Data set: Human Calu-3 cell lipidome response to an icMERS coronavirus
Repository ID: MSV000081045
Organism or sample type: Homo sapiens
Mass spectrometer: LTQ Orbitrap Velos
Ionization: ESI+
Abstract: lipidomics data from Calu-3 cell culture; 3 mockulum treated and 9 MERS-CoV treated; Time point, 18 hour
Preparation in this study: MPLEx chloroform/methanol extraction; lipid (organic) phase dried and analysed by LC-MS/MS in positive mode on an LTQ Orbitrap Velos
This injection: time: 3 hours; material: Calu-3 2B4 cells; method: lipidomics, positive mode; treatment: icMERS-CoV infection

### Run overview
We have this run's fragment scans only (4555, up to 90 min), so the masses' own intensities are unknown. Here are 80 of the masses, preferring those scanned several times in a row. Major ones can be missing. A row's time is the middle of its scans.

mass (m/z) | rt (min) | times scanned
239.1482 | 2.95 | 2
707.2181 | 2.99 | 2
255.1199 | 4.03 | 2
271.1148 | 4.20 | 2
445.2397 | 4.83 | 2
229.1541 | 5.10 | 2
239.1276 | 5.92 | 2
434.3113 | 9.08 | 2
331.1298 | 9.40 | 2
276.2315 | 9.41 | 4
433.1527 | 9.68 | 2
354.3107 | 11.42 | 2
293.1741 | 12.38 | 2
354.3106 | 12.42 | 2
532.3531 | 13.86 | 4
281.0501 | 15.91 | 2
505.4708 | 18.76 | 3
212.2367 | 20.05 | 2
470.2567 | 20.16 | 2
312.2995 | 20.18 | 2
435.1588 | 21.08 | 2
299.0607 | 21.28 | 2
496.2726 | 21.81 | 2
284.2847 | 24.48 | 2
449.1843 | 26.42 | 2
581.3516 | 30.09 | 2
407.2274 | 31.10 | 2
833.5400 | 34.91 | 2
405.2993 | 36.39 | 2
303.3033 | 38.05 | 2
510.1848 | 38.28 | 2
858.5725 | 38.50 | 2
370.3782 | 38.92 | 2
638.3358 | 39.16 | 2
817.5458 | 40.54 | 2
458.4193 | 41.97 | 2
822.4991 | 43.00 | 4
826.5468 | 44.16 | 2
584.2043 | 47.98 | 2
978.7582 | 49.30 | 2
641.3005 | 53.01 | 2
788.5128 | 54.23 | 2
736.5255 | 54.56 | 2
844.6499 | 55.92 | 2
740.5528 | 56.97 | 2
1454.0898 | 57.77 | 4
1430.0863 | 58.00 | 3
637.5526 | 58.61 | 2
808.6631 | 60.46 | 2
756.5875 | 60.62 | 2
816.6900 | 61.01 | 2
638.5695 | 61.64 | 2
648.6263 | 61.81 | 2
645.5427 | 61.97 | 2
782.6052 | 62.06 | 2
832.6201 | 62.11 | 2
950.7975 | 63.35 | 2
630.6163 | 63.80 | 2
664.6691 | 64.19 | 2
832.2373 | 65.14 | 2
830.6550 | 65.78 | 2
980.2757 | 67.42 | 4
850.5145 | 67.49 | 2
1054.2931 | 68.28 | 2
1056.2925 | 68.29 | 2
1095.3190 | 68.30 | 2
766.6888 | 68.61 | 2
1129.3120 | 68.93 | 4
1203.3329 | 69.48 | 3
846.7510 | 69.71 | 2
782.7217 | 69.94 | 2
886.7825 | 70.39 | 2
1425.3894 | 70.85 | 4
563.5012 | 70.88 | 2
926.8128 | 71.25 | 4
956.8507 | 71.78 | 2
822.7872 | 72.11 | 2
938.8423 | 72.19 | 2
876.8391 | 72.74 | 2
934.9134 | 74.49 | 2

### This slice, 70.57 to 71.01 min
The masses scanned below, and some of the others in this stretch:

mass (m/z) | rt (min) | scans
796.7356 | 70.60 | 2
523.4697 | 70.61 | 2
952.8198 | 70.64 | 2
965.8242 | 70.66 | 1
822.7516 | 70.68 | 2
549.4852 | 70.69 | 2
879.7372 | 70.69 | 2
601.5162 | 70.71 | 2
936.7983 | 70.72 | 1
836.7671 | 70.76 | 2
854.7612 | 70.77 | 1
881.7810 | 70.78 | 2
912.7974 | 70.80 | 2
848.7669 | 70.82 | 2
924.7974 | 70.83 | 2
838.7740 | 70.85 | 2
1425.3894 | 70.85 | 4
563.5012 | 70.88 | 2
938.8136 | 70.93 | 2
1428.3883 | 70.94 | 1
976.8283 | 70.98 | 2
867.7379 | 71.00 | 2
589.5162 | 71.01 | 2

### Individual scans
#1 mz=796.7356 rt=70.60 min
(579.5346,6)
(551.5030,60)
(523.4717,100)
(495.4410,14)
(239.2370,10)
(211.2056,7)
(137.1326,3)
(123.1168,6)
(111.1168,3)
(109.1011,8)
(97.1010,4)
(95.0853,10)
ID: [M+NH4]+ of TG 46:0, C49H94O6 (rule-based lipid annotation). Only the total of carbons and double bonds is known.
Peak formulas, by exact mass:
579.5346: C37H71O4+
551.5030: C35H67O4+
523.4717: C33H63O4+
495.4410: C31H59O4+
239.2370: C16H31O+
211.2056: C14H27O+
123.1168: C9H15+
109.1011: C8H13+
95.0853: C7H11+

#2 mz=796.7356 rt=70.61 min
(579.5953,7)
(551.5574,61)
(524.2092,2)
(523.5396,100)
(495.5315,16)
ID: Ion formula C49H98NO6+; adduct and structure open. A better scan would help confirm this. Some main peaks are unassigned, so the spectrum may be mixed.

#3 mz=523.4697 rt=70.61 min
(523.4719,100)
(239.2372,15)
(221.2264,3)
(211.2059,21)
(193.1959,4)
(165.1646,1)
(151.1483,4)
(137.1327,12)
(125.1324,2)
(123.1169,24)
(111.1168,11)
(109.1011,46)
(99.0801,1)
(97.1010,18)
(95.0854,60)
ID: Ion formula C33H63O4+; adduct and structure open. Class: Glycerolipids.
Peak formulas, by exact mass:
523.4719: precursor
239.2372: C16H31O+
221.2264: C16H29+
211.2059: C14H27O+
193.1959: C14H25+
151.1483: C11H19+
137.1327: C10H17+
123.1169: C9H15+
111.1168: C8H15+
109.1011: C8H13+
97.1010: C7H13+
95.0854: C7H11+

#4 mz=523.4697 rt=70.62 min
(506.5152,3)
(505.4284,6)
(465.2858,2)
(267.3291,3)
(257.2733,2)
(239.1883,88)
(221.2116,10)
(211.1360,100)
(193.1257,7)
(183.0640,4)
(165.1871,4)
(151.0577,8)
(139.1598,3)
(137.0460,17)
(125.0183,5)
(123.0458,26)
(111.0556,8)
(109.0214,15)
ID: Ion formula C33H63O4+; adduct and structure open. A better scan would help confirm this.

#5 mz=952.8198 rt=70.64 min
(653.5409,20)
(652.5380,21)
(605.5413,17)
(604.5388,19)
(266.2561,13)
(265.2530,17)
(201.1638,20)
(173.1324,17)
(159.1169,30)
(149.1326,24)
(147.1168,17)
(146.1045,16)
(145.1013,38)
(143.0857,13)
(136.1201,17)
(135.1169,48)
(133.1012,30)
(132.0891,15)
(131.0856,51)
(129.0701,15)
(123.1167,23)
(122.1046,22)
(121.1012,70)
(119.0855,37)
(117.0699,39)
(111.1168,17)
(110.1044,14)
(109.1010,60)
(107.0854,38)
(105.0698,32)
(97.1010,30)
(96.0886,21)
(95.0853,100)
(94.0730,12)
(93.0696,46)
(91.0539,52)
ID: Ion formula probably C61H108NO6+.

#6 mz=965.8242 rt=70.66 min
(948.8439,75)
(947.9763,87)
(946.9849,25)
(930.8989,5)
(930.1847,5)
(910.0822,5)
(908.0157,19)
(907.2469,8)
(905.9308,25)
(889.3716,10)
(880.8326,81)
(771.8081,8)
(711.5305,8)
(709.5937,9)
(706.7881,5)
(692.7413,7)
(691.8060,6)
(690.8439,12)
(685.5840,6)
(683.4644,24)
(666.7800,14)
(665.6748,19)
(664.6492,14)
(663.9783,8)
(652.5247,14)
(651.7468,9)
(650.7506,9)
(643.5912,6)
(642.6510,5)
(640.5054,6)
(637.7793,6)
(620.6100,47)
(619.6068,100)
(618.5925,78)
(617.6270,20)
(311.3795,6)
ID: Ion formula probably C61H109N2O6+. Another ion of the same compound would help confirm this.

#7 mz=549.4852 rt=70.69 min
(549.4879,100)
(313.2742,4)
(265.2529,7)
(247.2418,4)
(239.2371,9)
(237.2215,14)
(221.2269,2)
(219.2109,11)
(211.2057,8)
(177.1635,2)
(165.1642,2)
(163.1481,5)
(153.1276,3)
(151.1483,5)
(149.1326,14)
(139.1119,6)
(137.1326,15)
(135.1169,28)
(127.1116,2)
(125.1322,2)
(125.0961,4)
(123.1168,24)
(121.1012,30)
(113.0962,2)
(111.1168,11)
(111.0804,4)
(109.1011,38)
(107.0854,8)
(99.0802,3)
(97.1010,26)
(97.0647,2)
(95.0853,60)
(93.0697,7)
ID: Ion formula C35H65O4+; adduct and structure open. Class: Glycerolipids.
Peak formulas, by exact mass:
549.4879: precursor
313.2742: C19H37O3+
265.2529: C18H33O+
247.2418: C18H31+
239.2371: C16H31O+
237.2215: C16H29O+
219.2109: C16H27+
211.2057: C14H27O+
163.1481: C12H19+
153.1276: C10H17O+
151.1483: C11H19+
149.1326: C11H17+
139.1119: C9H15O+
137.1326: C10H17+
135.1169: C10H15+
125.0961: C8H13O+
123.1168: C9H15+
121.1012: C9H13+
111.1168: C8H15+
111.0804: C7H11O+
109.1011: C8H13+
107.0854: C8H11+
99.0802: C6H11O+
97.1010: C7H13+
95.0853: C7H11+
93.0697: C7H9+

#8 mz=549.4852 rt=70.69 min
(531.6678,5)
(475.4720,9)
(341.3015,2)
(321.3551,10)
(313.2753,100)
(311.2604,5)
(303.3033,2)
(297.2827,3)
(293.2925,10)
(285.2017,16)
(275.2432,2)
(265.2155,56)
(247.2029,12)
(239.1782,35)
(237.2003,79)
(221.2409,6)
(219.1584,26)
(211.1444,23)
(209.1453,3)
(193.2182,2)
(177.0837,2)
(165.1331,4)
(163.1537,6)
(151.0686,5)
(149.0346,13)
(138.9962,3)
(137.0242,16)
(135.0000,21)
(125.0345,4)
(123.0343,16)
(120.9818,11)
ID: Ion formula probably C35H65O4+. A better scan would help confirm this.

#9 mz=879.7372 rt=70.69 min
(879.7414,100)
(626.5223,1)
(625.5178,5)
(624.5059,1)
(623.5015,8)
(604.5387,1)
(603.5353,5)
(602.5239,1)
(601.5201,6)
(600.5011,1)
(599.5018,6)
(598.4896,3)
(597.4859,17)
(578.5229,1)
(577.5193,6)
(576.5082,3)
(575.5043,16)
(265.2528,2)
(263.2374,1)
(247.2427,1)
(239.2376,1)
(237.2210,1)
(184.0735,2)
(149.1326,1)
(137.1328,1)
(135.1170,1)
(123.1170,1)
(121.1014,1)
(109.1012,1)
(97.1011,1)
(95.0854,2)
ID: Ion C55H100NaO6+, likely [M+Na]+ of C55H100O6; structure open. Class: Glycerolipids.
Peak formulas, by exact mass:
879.7414: precursor
623.5015: C39H68NaO4+
603.5353: C39H71O4+
601.5201: C39H69O4+
575.5043: C37H67O4+
265.2528: C18H33O+
263.2374: C18H31O+
237.2210: C16H29O+
135.1170: C10H15+
123.1170: C9H15+
121.1014: C9H13+
109.1012: C8H13+
97.1011: C7H13+
95.0854: C7H11+

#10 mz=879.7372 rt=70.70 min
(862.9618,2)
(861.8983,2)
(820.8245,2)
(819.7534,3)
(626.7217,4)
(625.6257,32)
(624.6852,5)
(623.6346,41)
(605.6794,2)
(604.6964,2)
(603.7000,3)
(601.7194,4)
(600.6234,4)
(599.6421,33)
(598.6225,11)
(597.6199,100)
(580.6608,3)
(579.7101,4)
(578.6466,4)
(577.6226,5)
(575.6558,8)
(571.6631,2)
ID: Ion C55H100NaO6+, likely [M+Na]+ of C55H100O6; structure open. Class: Glycerolipids. A better scan would help confirm this.
Peak formulas, by exact mass:
625.6257: C42H82NaO+
623.6346: C41H83O3+
597.6199: C39H81O3+

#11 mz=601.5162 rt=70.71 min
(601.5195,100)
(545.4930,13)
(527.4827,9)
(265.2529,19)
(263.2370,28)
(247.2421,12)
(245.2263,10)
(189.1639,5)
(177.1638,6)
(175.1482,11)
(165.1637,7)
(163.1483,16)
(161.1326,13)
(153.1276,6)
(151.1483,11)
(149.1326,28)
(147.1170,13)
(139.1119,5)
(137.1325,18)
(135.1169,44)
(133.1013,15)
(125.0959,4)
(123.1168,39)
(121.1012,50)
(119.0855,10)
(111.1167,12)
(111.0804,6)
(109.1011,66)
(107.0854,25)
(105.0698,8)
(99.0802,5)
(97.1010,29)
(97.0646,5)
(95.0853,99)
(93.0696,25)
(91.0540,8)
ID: Ion formula probably C39H69O4+.
Peak formulas, by exact mass:
601.5195: precursor
545.4930: C36H65O3+ (C3H4O lost)
527.4827: C36H63O2+ (C3H6O2 lost)
265.2529: C18H33O+
263.2370: C18H31O+
247.2421: C18H31+
245.2263: C18H29+
189.1639: C14H21+
177.1638: C13H21+
175.1482: C13H19+
165.1637: C12H21+
163.1483: C12H19+
161.1326: C12H17+
153.1276: C10H17O+
151.1483: C11H19+
149.1326: C11H17+
147.1170: C11H15+
139.1119: C9H15O+
137.1325: C10H17+
135.1169: C10H15+
133.1013: C10H13+
123.1168: C9H15+
121.1012: C9H13+
119.0855: C9H11+
111.1167: C8H15+
111.0804: C7H11O+
109.1011: C8H13+
107.0854: C8H11+
105.0698: C8H9+
99.0802: C6H11O+
97.1010: C7H13+
97.0646: C6H9O+
95.0853: C7H11+
93.0696: C7H9+
91.0540: C7H7+

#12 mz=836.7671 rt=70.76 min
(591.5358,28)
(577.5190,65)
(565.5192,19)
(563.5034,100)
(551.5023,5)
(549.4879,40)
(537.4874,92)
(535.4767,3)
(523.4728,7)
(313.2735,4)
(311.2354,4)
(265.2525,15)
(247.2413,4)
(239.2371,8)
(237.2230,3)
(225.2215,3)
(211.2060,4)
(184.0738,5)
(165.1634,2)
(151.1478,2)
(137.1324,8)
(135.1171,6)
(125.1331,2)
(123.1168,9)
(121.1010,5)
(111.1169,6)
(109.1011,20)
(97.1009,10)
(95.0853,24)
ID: Level 3: TG 49:1 | C52H98O6 | [M+NH4]+.
Peak formulas, by exact mass:
591.5358: C38H71O4+
577.5190: C37H69O4+
565.5192: C36H69O4+
563.5034: C36H67O4+
551.5023: C35H67O4+
549.4879: C35H65O4+
537.4874: C34H65O4+
523.4728: C33H63O4+
313.2735: C19H37O3+
265.2525: C18H33O+
239.2371: C16H31O+
137.1324: C10H17+
135.1171: C10H15+
123.1168: C9H15+
121.1010: C9H13+
111.1169: C8H15+
109.1011: C8H13+
97.1009: C7H13+
95.0853: C7H11+

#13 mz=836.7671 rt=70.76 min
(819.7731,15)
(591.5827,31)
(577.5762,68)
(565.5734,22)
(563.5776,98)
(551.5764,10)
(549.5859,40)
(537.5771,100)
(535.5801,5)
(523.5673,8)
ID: Ion formula probably C52H102NO6+.

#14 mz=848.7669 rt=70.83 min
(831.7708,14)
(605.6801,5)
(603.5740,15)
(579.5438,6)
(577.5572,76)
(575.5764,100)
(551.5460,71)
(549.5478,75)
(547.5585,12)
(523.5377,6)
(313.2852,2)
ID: Ion formula C53H102NO6+; adduct and structure open. Class: Glycerolipids.
Peak formulas, by exact mass:
831.7708: C53H101NO5+•
603.5740: C40H75O3+
577.5572: C38H73O3+
575.5764: C39H75O2+

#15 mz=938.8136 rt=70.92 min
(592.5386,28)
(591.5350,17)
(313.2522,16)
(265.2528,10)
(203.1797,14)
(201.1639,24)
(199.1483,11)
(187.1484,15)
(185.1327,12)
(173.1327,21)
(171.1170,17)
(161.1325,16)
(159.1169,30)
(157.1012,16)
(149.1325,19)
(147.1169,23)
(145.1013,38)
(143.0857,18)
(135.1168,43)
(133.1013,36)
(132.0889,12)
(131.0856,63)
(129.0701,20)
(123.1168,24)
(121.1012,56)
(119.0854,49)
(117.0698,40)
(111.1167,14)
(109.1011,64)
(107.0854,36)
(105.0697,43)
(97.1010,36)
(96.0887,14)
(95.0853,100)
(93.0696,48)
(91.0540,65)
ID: Ion C60H108NO6+, likely [M+NH4]+ of C60H104O6; structure open. Class: Glycerolipids.
Peak formulas, by exact mass:
591.5350: C38H71O4+
313.2522: C22H33O+
265.2528: C18H33O+
203.1797: C15H23+
201.1639: C15H21+
199.1483: C15H19+
187.1484: C14H19+
185.1327: C14H17+
173.1327: C13H17+
171.1170: C13H15+
161.1325: C12H17+
159.1169: C12H15+
157.1012: C12H13+
149.1325: C11H17+
147.1169: C11H15+
145.1013: C11H13+
143.0857: C11H11+
135.1168: C10H15+
133.1013: C10H13+
131.0856: C10H11+
129.0701: C10H9+
123.1168: C9H15+
121.1012: C9H13+
119.0854: C9H11+
117.0698: C9H9+
111.1167: C8H15+
109.1011: C8H13+
107.0854: C8H11+
105.0697: C8H9+
97.1010: C7H13+
95.0853: C7H11+
93.0696: C7H9+
91.0540: C7H7+

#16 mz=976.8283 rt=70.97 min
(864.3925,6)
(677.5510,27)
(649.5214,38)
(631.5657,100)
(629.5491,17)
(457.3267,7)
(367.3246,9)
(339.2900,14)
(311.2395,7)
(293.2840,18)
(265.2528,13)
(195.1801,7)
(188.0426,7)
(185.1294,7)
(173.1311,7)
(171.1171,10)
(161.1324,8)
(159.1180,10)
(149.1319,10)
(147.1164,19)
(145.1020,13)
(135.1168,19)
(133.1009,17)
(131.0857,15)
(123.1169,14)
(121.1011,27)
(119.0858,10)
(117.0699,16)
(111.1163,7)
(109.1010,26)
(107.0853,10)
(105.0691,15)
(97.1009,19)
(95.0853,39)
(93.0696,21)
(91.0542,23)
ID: [M+NH4]+ of TG 60:8, C63H106O6 (rule-based lipid annotation).
Peak formulas, by exact mass:
677.5510: C45H73O4+
649.5214: C43H69O4+
631.5657: C41H75O4+
629.5491: C41H73O4+
339.2900: C21H39O3+
293.2840: C20H37O+
265.2528: C18H33O+
171.1171: C13H15+
161.1324: C12H17+
149.1319: C11H17+
147.1164: C11H15+
145.1020: C11H13+
135.1168: C10H15+
133.1009: C10H13+
131.0857: C10H11+
123.1169: C9H15+
121.1011: C9H13+
119.0858: C9H11+
117.0699: C9H9+
111.1163: C8H15+
109.1010: C8H13+
107.0853: C8H11+
105.0691: C8H9+
97.1009: C7H13+
95.0853: C7H11+
93.0696: C7H9+
91.0542: C7H7+

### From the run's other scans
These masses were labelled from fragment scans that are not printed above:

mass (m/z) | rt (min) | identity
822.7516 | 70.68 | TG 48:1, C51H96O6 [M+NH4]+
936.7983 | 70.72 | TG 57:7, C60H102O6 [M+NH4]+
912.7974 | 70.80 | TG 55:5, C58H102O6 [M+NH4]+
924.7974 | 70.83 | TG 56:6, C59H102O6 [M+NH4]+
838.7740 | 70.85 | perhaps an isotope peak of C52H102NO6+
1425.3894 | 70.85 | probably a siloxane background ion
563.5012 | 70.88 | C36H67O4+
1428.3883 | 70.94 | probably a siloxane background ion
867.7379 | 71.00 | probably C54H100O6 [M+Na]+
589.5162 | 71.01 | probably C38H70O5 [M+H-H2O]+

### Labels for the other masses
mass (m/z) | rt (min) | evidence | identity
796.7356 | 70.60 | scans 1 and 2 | TG 46:0, C49H94O6 [M+NH4]+
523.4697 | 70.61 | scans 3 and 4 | C33H63O4+
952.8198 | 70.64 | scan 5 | perhaps an isotope peak of C61H108NO6+
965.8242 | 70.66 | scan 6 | tentatively C61H109N2O6+
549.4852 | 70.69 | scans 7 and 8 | C35H65O4+
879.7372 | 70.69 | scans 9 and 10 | probably C55H100O6 [M+Na]+
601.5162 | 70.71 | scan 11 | tentatively C39H69O4+
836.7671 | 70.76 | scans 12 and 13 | TG 49:1, C52H98O6 [M+NH4]+
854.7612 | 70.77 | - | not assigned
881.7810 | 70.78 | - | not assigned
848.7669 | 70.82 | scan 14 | C53H102NO6+
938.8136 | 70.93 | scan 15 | probably C60H104O6 [M+NH4]+
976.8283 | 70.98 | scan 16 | TG 60:8, C63H106O6 [M+NH4]+